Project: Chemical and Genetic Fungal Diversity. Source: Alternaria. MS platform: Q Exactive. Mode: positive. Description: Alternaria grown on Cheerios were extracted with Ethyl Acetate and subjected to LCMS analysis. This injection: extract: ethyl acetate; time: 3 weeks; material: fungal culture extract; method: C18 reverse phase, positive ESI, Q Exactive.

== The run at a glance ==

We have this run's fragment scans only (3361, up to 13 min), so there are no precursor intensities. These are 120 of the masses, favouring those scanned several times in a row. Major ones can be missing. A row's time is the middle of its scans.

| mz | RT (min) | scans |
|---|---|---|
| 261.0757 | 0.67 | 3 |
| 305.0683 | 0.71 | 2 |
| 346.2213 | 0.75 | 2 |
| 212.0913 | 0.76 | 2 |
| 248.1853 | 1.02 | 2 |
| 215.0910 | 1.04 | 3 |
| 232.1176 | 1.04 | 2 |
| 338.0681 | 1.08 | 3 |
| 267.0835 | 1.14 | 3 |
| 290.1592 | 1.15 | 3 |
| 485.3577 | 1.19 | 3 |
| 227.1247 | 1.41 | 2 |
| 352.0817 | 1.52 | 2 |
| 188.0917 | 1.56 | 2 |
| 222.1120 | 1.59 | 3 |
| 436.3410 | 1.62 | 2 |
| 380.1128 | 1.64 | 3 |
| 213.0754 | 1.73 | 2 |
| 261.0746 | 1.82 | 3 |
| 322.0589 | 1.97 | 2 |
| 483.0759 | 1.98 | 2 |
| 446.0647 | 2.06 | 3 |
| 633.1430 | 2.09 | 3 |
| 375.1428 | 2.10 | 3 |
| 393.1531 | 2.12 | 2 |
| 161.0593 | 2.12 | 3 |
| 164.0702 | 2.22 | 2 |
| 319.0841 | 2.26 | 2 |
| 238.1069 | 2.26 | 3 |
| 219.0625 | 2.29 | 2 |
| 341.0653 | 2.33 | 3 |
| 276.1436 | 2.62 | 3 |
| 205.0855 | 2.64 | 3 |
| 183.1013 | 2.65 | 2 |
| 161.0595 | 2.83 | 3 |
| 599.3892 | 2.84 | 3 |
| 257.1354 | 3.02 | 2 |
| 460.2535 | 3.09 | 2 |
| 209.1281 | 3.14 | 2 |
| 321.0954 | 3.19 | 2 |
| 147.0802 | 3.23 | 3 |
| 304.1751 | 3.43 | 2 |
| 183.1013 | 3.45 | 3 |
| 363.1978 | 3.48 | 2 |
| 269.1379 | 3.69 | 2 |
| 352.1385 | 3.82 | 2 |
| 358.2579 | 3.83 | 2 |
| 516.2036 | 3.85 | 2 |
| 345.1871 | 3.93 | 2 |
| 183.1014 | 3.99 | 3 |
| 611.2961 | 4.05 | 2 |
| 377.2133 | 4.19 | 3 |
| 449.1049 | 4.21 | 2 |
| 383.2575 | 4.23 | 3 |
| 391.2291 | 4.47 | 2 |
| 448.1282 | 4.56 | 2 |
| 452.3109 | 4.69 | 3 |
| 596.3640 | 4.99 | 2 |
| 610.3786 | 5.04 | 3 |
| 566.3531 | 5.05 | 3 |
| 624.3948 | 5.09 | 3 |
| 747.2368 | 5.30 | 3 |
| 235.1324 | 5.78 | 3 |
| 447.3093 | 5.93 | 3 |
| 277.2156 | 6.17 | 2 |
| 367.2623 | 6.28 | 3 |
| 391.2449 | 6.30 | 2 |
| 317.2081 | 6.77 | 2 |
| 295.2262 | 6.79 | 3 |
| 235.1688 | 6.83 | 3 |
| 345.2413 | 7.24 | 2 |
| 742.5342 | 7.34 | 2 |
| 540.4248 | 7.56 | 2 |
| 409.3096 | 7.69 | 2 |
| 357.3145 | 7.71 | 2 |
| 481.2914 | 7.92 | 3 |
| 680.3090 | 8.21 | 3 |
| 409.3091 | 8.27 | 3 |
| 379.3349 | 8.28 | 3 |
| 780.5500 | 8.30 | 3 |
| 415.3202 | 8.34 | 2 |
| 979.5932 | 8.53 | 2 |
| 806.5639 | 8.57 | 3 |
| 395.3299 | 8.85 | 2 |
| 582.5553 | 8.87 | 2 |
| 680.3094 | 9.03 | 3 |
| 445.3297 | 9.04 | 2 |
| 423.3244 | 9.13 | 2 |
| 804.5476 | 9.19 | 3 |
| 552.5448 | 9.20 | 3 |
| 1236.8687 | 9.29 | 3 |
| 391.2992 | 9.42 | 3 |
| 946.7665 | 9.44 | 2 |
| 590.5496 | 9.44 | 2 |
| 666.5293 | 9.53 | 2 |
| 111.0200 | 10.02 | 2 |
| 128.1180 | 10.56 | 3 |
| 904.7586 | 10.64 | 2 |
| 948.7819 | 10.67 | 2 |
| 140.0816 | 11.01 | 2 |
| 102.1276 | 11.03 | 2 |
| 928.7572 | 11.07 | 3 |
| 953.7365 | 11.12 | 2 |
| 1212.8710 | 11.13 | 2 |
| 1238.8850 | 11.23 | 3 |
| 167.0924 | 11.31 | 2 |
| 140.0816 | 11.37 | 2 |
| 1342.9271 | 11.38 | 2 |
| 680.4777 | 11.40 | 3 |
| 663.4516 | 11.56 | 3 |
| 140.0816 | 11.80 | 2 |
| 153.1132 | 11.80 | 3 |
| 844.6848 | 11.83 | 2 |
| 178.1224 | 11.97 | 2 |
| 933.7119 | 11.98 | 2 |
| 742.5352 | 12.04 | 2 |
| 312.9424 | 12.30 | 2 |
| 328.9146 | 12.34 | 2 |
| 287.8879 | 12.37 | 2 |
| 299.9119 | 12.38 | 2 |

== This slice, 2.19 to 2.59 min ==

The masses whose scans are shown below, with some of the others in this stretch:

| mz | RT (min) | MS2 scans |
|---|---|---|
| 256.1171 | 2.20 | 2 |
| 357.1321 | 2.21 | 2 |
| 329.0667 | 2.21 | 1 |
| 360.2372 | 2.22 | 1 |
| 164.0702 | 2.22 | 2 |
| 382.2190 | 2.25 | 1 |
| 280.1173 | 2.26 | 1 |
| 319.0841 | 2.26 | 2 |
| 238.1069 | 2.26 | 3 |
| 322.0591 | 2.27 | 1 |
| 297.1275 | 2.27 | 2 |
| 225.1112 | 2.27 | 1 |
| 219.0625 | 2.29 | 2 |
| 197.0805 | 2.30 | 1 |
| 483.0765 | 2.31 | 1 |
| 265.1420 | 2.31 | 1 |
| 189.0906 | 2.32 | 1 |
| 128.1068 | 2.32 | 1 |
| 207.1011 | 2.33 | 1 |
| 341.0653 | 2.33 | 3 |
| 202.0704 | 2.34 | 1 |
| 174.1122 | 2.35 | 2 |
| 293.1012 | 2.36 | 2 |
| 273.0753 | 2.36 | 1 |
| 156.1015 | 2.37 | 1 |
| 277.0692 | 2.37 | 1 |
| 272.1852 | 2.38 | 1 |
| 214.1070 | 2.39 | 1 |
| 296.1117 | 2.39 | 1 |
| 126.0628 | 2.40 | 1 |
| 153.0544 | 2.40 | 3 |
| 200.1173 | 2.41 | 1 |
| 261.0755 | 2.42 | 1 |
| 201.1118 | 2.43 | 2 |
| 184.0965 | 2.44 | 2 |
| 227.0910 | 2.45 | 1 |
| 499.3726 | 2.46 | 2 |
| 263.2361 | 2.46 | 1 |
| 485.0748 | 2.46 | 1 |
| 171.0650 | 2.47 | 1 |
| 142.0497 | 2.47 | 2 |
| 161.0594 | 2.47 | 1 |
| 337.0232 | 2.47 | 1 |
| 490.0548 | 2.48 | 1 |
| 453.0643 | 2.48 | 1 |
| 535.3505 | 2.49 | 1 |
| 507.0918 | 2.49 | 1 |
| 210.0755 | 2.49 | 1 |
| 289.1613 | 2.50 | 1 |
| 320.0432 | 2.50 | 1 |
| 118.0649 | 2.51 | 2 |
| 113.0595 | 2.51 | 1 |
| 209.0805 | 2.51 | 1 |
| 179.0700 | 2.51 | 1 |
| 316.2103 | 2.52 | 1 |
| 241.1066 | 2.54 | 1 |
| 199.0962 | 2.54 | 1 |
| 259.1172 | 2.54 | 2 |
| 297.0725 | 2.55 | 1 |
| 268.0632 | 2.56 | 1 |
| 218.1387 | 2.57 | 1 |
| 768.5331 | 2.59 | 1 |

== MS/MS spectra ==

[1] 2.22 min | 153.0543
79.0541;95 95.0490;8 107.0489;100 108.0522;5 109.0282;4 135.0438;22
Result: Composition C8H9O3+; not identified further.
Peak assignments:
- 79.0541 C6H7+
- 95.0490 C6H7O+
- 107.0489 C7H7O+
- 109.0282 C6H5O2+
- 135.0438 C8H7O2+

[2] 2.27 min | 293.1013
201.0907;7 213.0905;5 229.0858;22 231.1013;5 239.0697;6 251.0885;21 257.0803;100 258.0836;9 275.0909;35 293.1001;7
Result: Formula C15H16O6, ion [M+H]+. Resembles Altenuene (COc1cc(O)c2c(c1)C1=CC(O)C(O)CC1(C)OC2=O) but not peak for peak; possibly an isomer.
Peak assignments:
- 201.0907 C13H13O2+
- 213.0905 C14H13O2+
- 229.0858 C14H13O3+
- 231.1013 C14H15O3+
- 239.0697 C15H11O3+
- 257.0803 C15H13O4+
- 275.0909 C15H15O5+
- 293.1001 precursor

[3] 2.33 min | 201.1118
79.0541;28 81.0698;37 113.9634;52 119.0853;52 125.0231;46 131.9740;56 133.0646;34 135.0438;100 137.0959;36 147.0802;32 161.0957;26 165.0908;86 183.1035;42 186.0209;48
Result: Composition C10H17O4+; not identified further.
Peak assignments:
- 79.0541 C6H7+
- 81.0698 C6H9+
- 119.0853 C9H11+
- 133.0646 C9H9O+
- 135.0438 C8H7O2+
- 137.0959 C9H13O+
- 147.0802 C10H11O+
- 165.0908 C10H13O2+

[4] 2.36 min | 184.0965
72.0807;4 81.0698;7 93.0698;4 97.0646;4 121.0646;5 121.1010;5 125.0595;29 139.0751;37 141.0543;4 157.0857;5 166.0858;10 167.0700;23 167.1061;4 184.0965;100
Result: Likely formula C9H13NO3 ([M+H]+, ion C9H14NO3+).
Peak assignments:
- 72.0807 C4H10N+
- 81.0698 C6H9+
- 93.0698 C7H9+
- 97.0646 C6H9O+
- 121.0646 C8H9O+
- 125.0595 C7H9O2+
- 139.0751 C8H11O2+
- 141.0543 C7H9O3+
- 157.0857 C8H13O3+
- 166.0858 C9H12NO2+
- 167.0700 C9H11O3+
- 184.0965 precursor
Candidates for C9H13NO3 [M+H]+, with the chance of each:
- 3-Aipta, CC(=O)C1=C(O)C(C(C)C)NC1=O (0.20)
- not listed (0.80)

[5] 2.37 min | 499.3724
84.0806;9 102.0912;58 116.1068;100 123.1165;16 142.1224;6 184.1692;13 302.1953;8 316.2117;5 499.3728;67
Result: Likely formula C27H50N2O6 ([M+H]+, ion C27H51N2O6+).
Peak assignments:
- 84.0806 C5H10N+
- 102.0912 C5H12NO+
- 116.1068 C6H14NO+
- 123.1165 C9H15+
- 142.1224 C8H16NO+
- 184.1692 C11H22NO+
- 302.1953 C15H28NO5+
- 316.2117 C16H30NO5+
- 499.3728 precursor

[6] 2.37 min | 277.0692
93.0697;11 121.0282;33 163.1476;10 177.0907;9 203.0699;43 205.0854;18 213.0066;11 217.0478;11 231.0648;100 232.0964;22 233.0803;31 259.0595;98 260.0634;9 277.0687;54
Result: Composition C14H13O6+; not identified further.
Peak assignments:
- 93.0697 C7H9+
- 121.0282 C7H5O2+
- 177.0907 C11H13O2+
- 203.0699 C12H11O3+
- 205.0854 C12H13O3+
- 231.0648 C13H11O4+
- 233.0803 C13H13O4+
- 259.0595 C14H11O5+
- 277.0687 precursor

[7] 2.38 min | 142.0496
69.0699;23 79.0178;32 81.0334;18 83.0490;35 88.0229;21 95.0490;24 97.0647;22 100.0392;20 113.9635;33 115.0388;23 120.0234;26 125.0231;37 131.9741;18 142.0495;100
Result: Composition C6H8NO3+; not identified further. A better scan would help confirm this.

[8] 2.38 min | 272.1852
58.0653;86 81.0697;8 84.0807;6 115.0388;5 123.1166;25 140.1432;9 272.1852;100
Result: Likely formula C14H25NO4 ([M+H]+, ion C14H26NO4+).
Peak assignments:
- 58.0653 C3H8N+
- 81.0697 C6H9+
- 84.0807 C5H10N+
- 115.0388 C5H7O3+
- 123.1166 C9H15+
- 140.1432 C9H18N+
- 272.1852 precursor
Candidates for C14H25NO4 [M+H]+, with the chance of each:
- COC(=O)CCC(=O)OC1CC(C)(C)NC(C)(C)C1 (0.25)
- CC1(C)CC(OC(=O)CCCC(=O)O)CC(C)(C)N1 (0.23)
- CC(CC(=O)OC1CC(C)(C)NC(C)(C)C1)C(=O)O (0.04)
- not listed (0.48)

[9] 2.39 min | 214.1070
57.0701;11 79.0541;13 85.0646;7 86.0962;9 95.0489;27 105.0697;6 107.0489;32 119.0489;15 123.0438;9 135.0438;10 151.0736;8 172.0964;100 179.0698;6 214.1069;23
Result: Composition C10H16NO4+; not identified further.
Peak assignments:
- 57.0701 C4H9+
- 79.0541 C6H7+
- 85.0646 C5H9O+
- 95.0489 C6H7O+
- 105.0697 C8H9+
- 107.0489 C7H7O+
- 119.0489 C8H7O+
- 123.0438 C7H7O2+
- 135.0438 C8H7O2+
- 172.0964 C8H14NO3+
- 179.0698 C10H11O3+
- 214.1069 precursor

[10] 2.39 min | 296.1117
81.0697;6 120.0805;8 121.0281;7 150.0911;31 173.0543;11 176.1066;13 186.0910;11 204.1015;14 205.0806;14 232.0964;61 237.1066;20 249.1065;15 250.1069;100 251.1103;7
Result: Likely formula C14H17NO6 ([M+H]+, ion C14H18NO6+).
Peak assignments:
- 81.0697 C6H9+
- 120.0805 C8H10N+
- 121.0281 C7H5O2+
- 150.0911 C9H12NO+
- 176.1066 C11H14NO+
- 186.0910 C12H12NO+
- 204.1015 C12H14NO2+
- 232.0964 C13H14NO3+
- 250.1069 C13H16NO4+

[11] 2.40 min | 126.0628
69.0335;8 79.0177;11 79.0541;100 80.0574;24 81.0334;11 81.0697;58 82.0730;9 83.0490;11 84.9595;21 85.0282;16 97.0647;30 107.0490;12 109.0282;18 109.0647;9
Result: Likely formula C7H8O2 ([M+H]+, ion C7H9O2+). The selected precursor is its M+1 isotope peak.

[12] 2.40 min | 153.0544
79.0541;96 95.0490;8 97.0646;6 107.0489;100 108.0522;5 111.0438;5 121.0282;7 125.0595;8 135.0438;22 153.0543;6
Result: Composition C8H9O3+; not identified further. Possibly formed in the source.
Peak assignments:
- 79.0541 C6H7+
- 95.0490 C6H7O+
- 97.0646 C6H9O+
- 107.0489 C7H7O+
- 111.0438 C6H7O2+
- 121.0282 C7H5O2+
- 125.0595 C7H9O2+
- 135.0438 C8H7O2+
- 153.0543 precursor

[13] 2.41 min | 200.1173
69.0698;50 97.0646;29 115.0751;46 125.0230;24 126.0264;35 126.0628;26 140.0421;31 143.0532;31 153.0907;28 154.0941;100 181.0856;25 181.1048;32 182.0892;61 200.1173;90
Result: Fragments with one fitting formula: 69.0698 C5H9+.

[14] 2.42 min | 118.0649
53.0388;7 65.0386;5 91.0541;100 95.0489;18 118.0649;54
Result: Composition C8H8N+; not identified further.
Peak assignments:
- 53.0388 C4H5+
- 65.0386 C5H5+
- 91.0541 C7H7+
- 118.0649 precursor

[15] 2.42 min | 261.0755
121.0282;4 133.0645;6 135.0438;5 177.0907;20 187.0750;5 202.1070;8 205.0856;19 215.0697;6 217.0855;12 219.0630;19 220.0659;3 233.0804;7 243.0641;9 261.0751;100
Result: Composition C14H13O5+; not identified further.
Peak assignments:
- 121.0282 C7H5O2+
- 133.0645 C9H9O+
- 135.0438 C8H7O2+
- 177.0907 C11H13O2+
- 187.0750 C12H11O2+
- 205.0856 C12H13O3+
- 215.0697 C13H11O3+
- 217.0855 C13H13O3+
- 233.0804 C13H13O4+
- 243.0641 C14H11O4+
- 261.0751 precursor

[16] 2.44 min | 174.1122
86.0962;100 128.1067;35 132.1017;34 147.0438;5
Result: Neutral formula C8H15NO3 ([M+H]+); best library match N-acetyl-l-leucine, SMILES CC(=O)NC(CC(C)C)C(=O)O. Ambiguous: N-Acetyl-D-allo-isoleucine (CCC(C)C(N=C(C)O)C(=O)O) fits too.
Peak assignments:
- 86.0962 C5H12N+
- 128.1067 C7H14NO+
- 132.1017 C6H14NO2+

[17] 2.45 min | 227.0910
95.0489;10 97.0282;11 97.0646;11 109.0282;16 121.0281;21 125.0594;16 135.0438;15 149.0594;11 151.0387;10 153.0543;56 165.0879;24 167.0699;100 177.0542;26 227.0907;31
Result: Likely formula C11H14O5 ([M+H]+, ion C11H15O5+).
Peak assignments:
- 95.0489 C6H7O+
- 97.0282 C5H5O2+
- 97.0646 C6H9O+
- 109.0282 C6H5O2+
- 121.0281 C7H5O2+
- 125.0594 C7H9O2+
- 135.0438 C8H7O2+
- 149.0594 C9H9O2+
- 151.0387 C8H7O3+
- 153.0543 C8H9O3+
- 167.0699 C9H11O3+
- 177.0542 C10H9O3+
- 227.0907 precursor
Candidates for C11H14O5 [M+H]+, with the chance of each:
- Sarracenin, COC(=O)C1=COC2OC3CC1C2C(C)O3 (0.18)
- COC(=O)C1=COC(C)C2COC(=O)CC12 (0.06)
- COC(=O)C1=COC2OC3OC(C)CC2C13 (0.04)
- not listed (0.72)

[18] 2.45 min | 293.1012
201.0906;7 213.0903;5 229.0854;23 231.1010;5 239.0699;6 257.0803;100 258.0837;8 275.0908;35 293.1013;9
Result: [M+H]+ of C15H16O6. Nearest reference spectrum Altenuene, COc1cc(O)c2c(c1)C1=CC(O)C(O)CC1(C)OC2=O; the fit is partial, so an isomer is as likely.
Peak assignments:
- 201.0906 C13H13O2+
- 213.0903 C14H13O2+
- 229.0854 C14H13O3+
- 231.1010 C14H15O3+
- 239.0699 C15H11O3+
- 257.0803 C15H13O4+
- 275.0908 C15H15O5+
- 293.1013 precursor

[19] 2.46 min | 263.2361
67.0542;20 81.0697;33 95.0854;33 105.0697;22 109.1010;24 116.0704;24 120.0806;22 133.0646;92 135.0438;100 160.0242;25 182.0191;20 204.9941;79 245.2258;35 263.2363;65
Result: Losses from the precursor: H2O to 245.2258. Fragments with one fitting formula: 109.1010 C8H13+, 105.0697 C8H9+, 95.0854 C7H11+, 81.0697 C6H9+, 67.0542 C5H7+.

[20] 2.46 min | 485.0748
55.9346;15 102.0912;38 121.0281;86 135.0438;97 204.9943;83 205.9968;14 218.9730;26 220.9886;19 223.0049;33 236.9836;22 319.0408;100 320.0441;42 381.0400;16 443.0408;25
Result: Fragments with one fitting formula: 102.0912 C5H12NO+.

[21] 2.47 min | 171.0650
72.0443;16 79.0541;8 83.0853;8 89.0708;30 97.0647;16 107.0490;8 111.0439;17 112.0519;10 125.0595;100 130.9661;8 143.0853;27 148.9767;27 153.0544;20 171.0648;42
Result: Likely formula C8H10O4 ([M+H]+, ion C8H11O4+).
Peak assignments:
- 79.0541 C6H7+
- 83.0853 C6H11+
- 97.0647 C6H9O+
- 107.0490 C7H7O+
- 111.0439 C6H7O2+
- 125.0595 C7H9O2+
- 153.0544 C8H9O3+
- 171.0648 precursor
Candidates for C8H10O4 [M+H]+, with the chance of each:
- Penicillic acid, C=C(C)C(=O)C(=CC(=O)O)OC (0.15)
- 5-hydroxy-4-methoxy-5-prop-1-en-2-ylfuran-2-one, C=C(C)C1(O)OC(=O)C=C1OC (0.06)
- not listed (0.79)

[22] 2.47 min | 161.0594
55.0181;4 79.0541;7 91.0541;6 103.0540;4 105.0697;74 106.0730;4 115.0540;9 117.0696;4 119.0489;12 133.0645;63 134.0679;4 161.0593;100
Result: Composition C10H9O2+; not identified further.
Peak assignments:
- 55.0181 C3H3O+
- 79.0541 C6H7+
- 91.0541 C7H7+
- 103.0540 C8H7+
- 105.0697 C8H9+
- 115.0540 C9H7+
- 117.0696 C9H9+
- 119.0489 C8H7O+
- 133.0645 C9H9O+
- 161.0593 precursor

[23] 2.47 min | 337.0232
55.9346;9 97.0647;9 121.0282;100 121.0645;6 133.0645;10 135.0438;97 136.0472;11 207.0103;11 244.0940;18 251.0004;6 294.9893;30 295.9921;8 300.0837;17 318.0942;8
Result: Reads as calcium adduct ion (CaC10H16NO7Cl+).

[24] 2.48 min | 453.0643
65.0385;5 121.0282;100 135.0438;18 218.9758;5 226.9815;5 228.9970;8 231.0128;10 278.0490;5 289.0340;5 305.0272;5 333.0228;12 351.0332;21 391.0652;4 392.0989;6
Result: Ranked ion formulas (unconfirmed): C13H18N4O12P+, score 0.54. If right, neutral C13H17N4O12P, [M+H]+. If C13H18N4O12P+: fragment formulas: 391.0652 C12H16N4O9P+, 351.0332 C9H12N4O9P+, 333.0228 C9H10N4O8P+, 135.0438 C8H7O2+, 121.0282 C7H5O2+, 65.0385 C5H5+.

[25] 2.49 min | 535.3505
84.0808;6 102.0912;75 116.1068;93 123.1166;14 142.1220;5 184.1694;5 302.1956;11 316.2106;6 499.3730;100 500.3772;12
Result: Losses from the precursor: HCl to 499.3730. Fragments with one fitting formula: 142.1220 C8H16NO+, 123.1166 C9H15+, 116.1068 C6H14NO+, 102.0912 C5H12NO+, 84.0808 C5H10N+.

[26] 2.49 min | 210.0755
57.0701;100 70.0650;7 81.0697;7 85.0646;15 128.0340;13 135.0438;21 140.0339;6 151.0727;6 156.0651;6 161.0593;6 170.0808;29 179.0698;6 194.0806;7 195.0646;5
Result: Tentative composition C10H12NO4+.
Peak assignments:
- 57.0701 C4H9+
- 70.0650 C4H8N+
- 81.0697 C6H9+
- 85.0646 C5H9O+
- 128.0340 C5H6NO3+
- 135.0438 C8H7O2+
- 140.0339 C6H6NO3+
- 156.0651 C7H10NO3+

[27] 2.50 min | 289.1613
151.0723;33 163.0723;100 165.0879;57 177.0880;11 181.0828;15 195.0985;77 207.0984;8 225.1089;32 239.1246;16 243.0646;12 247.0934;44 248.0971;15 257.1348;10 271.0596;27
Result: Likely formula C10H20N6O4 ([M+H]+, ion C10H21N6O4+).

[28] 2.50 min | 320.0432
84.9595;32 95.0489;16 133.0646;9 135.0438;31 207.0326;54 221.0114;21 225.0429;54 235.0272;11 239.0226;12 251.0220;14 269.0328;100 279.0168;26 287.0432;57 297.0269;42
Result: Fragments with one fitting formula: 95.0489 C6H7O+.

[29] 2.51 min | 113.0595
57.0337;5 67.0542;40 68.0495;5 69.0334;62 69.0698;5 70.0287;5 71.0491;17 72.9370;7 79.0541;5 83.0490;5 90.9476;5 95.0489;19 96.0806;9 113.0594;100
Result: Composition C6H9O2+; not identified further.
Peak assignments:
- 57.0337 C3H5O+
- 67.0542 C5H7+
- 69.0334 C4H5O+
- 69.0698 C5H9+
- 71.0491 C4H7O+
- 83.0490 C5H7O+
- 95.0489 C6H7O+
- 113.0594 precursor
Candidates for C6H10O3 [M+H-H2O]+, with the chance of each:
- (Hydroxyethyl)methacrylate, C=C(C)C(=O)OCCO (0.14)
- not listed (0.86)

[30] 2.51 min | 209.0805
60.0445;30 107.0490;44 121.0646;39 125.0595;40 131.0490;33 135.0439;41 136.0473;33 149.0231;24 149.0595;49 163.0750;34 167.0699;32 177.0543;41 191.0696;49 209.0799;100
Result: Losses from the precursor: H2O to 191.0696, CH4O to 177.0543, CH2O2 to 163.0750, C2H4O2 to 149.0595. Fragments with one fitting formula: 125.0595 C7H9O2+, 121.0646 C8H9O+, 107.0490 C7H7O+, 60.0445 C2H6NO+.

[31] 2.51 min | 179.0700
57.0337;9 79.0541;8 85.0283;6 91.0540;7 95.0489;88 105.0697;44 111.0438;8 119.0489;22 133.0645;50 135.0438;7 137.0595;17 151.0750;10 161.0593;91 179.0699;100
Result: Composition C10H11O3+; not identified further.
Peak assignments:
- 57.0337 C3H5O+
- 79.0541 C6H7+
- 85.0283 C4H5O2+
- 91.0540 C7H7+
- 95.0489 C6H7O+
- 105.0697 C8H9+
- 111.0438 C6H7O2+
- 119.0489 C8H7O+
- 133.0645 C9H9O+
- 135.0438 C8H7O2+
- 137.0595 C8H9O2+
- 151.0750 C9H11O2+
- 161.0593 C10H9O2+
- 179.0699 precursor

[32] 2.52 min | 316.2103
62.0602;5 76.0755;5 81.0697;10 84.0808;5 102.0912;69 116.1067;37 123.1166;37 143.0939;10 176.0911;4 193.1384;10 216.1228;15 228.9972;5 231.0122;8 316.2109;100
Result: Tentatively COC(=O)CCC(=O)OCCN1C(C)(C)CC(O)CC1(C)C or a related isomer (C16H29NO5, [M+H]+).
Peak assignments:
- 62.0602 C2H8NO+
- 76.0755 C3H10NO+
- 81.0697 C6H9+
- 84.0808 C5H10N+
- 102.0912 C5H12NO+
- 116.1067 C6H14NO+
- 123.1166 C9H15+
- 176.0911 C7H14NO4+
- 216.1228 C10H18NO4+
- 316.2109 precursor
Candidates for C16H29NO5 [M+H]+, with the chance of each:
- COC(=O)CCC(=O)OCCN1C(C)(C)CC(O)CC1(C)C (0.20)
- C=C(CC(=O)OC)OOCCN1C(C)(C)CC(O)CC1(C)C (0.06)
- COC(=O)CCC(=O)OCCN1C(C)(C)CCC(O)C1(C)C (0.05)
- COC(=O)CCC(=O)OC1CC(C)(C)N(CCO)C(C)(C)C1 (in silico) (0.03)
- not listed (0.66)

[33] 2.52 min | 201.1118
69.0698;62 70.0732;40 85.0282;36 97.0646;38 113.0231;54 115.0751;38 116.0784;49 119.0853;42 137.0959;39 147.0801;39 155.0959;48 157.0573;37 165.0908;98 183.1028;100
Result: Likely formula C10H16O4 ([M+H]+, ion C10H17O4+).
Peak assignments:
- 69.0698 C5H9+
- 85.0282 C4H5O2+
- 97.0646 C6H9O+
- 113.0231 C5H5O3+
- 115.0751 C6H11O2+
- 119.0853 C9H11+
- 137.0959 C9H13O+
- 147.0801 C10H11O+
- 165.0908 C10H13O2+

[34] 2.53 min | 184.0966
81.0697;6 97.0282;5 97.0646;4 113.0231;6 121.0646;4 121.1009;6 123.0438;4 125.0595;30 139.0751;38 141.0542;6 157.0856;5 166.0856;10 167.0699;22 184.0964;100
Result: Likely formula C9H13NO3 ([M+H]+, ion C9H14NO3+).
Peak assignments:
- 81.0697 C6H9+
- 97.0282 C5H5O2+
- 97.0646 C6H9O+
- 113.0231 C5H5O3+
- 121.0646 C8H9O+
- 123.0438 C7H7O2+
- 125.0595 C7H9O2+
- 139.0751 C8H11O2+
- 141.0542 C7H9O3+
- 157.0856 C8H13O3+
- 166.0856 C9H12NO2+
- 167.0699 C9H11O3+
- 184.0964 precursor
Candidates for C9H13NO3 [M+H]+, with the chance of each:
- 3-Aipta, CC(=O)C1=C(O)C(C(C)C)NC1=O (0.20)
- not listed (0.80)

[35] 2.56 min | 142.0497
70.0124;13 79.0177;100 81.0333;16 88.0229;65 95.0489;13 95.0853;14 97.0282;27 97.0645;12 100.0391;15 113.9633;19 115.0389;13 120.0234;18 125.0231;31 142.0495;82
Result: Tentative composition C6H8NO3+.
Peak assignments:
- 79.0177 C5H3O+
- 81.0333 C5H5O+
- 97.0282 C5H5O2+
- 100.0391 C4H6NO2+
- 115.0389 C5H7O3+
- 125.0231 C6H5O3+
- 142.0495 precursor

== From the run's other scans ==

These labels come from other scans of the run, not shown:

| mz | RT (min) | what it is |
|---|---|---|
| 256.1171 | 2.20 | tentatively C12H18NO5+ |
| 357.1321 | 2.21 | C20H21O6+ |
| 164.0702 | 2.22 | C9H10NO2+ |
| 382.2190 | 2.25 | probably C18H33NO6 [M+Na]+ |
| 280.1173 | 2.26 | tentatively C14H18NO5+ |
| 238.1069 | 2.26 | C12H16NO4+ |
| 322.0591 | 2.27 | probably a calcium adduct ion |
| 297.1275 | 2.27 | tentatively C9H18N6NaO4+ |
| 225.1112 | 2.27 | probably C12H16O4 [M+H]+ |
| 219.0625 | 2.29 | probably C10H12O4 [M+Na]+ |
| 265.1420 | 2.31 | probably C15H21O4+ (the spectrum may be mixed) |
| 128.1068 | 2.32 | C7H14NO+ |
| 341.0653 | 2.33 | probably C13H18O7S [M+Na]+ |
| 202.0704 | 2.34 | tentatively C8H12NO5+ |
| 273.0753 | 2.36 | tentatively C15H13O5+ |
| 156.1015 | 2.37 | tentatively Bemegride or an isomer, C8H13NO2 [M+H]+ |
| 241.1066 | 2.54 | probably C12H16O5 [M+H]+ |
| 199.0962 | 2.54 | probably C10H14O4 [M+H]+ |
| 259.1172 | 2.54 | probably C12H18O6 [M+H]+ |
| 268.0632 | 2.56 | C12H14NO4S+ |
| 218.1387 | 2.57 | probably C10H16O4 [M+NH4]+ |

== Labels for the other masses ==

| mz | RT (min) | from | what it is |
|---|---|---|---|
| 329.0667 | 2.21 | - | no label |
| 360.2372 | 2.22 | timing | probably [M+H]+ of the molecule that gives 382.2190 (C18H33NO6) |
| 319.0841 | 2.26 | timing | probably [M+H]+ of the molecule that gives 341.0653 (C13H18O7S) |
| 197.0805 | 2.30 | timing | probably [M+H]+ of the molecule that gives 219.0625 (C10H12O4) |
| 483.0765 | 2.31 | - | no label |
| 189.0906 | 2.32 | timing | probably [M+H-2H2O]+ of the molecule that gives 225.1112 (C12H16O4) |
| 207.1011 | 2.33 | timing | probably [M+H-H2O]+ of the molecule that gives 225.1112 (C12H16O4) |
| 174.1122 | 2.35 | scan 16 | putatively N-acetyl-l-leucine or an isomer, C8H15NO3 [M+H]+ |
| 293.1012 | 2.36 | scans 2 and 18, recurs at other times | tentatively Altenuene or an isomer, C15H16O6 [M+H]+ (perhaps background, or a peak's tail) |
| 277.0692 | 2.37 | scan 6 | C14H13O6+ |
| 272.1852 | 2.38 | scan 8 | probably C14H25NO4 [M+H]+ |
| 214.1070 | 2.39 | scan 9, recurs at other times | C10H16NO4+ (perhaps background, or a peak's tail) |
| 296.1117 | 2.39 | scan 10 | probably C14H17NO6 [M+H]+ |
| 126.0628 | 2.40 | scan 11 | perhaps an isotope peak of C7H9O2+ |
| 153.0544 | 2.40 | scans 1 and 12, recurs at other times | C8H9O3+ (perhaps background, or a peak's tail) |
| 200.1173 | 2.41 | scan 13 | no label |
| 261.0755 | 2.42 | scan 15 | C14H13O5+ |
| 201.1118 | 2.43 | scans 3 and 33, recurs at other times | probably C10H16O4 [M+H]+ (perhaps background, or a peak's tail) |
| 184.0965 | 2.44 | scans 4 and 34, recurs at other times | probably C9H13NO3 [M+H]+ (perhaps background, or a peak's tail) |
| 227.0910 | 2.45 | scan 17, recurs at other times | probably C11H14O5 [M+H]+ (perhaps background, or a peak's tail) |
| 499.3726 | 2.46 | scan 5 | probably C27H50N2O6 [M+H]+ |
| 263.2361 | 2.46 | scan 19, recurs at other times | no label (perhaps background, or a peak's tail) |
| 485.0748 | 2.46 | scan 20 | no label |
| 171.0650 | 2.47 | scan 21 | probably C8H10O4 [M+H]+ |
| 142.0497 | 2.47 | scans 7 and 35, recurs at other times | probably C6H8NO3+ (perhaps background, or a peak's tail) |
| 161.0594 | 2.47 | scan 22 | C10H9O2+ |
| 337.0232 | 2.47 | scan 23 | probably a calcium adduct ion |
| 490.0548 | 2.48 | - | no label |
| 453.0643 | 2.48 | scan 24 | no label |
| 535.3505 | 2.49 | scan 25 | no label |
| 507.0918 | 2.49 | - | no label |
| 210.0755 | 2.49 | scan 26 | tentatively C10H12NO4+ |
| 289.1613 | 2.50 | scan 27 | probably C10H20N6O4 [M+H]+ |
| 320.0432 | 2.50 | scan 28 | no label |
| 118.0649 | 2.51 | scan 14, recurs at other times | C8H8N+ (perhaps background, or a peak's tail) |
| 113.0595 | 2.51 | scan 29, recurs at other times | C6H9O2+ (perhaps background, or a peak's tail) |
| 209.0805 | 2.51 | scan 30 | no label |
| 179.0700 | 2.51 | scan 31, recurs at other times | C10H11O3+ (perhaps background, or a peak's tail) |
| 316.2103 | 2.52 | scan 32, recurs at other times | tentatively COC(=O)CCC(=O)OCCN1C(C)(C)CC(O)CC1(C)C or an isomer, C16H29NO5 [M+H]+, usually a lab contaminant (perhaps background, or a peak's tail) |
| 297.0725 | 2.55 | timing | probably [M+K]+ of the molecule that gives 259.1172 (C12H18O6) |
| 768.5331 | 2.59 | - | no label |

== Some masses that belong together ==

- At 2.25 min, 2 masses probably come from one molecule, C18H33NO6: 382.2190 [M+Na]+ and 360.2372 [M+H]+.
- At 2.27 min, 3 masses probably come from one molecule, C12H16O4: 225.1112 [M+H]+, 207.1011 [M+H-H2O]+ and 189.0906 [M+H-2H2O]+.
- At 2.29 min, 2 masses probably come from one molecule, C10H12O4: 219.0625 [M+Na]+ and 197.0805 [M+H]+.
- At 2.33 min, 2 masses probably come from one molecule, C13H18O7S: 341.0653 [M+Na]+ and 319.0841 [M+H]+.
- At 2.54 min, 2 masses probably come from one molecule, C12H18O6: 259.1172 [M+H]+ and 297.0725 [M+K]+.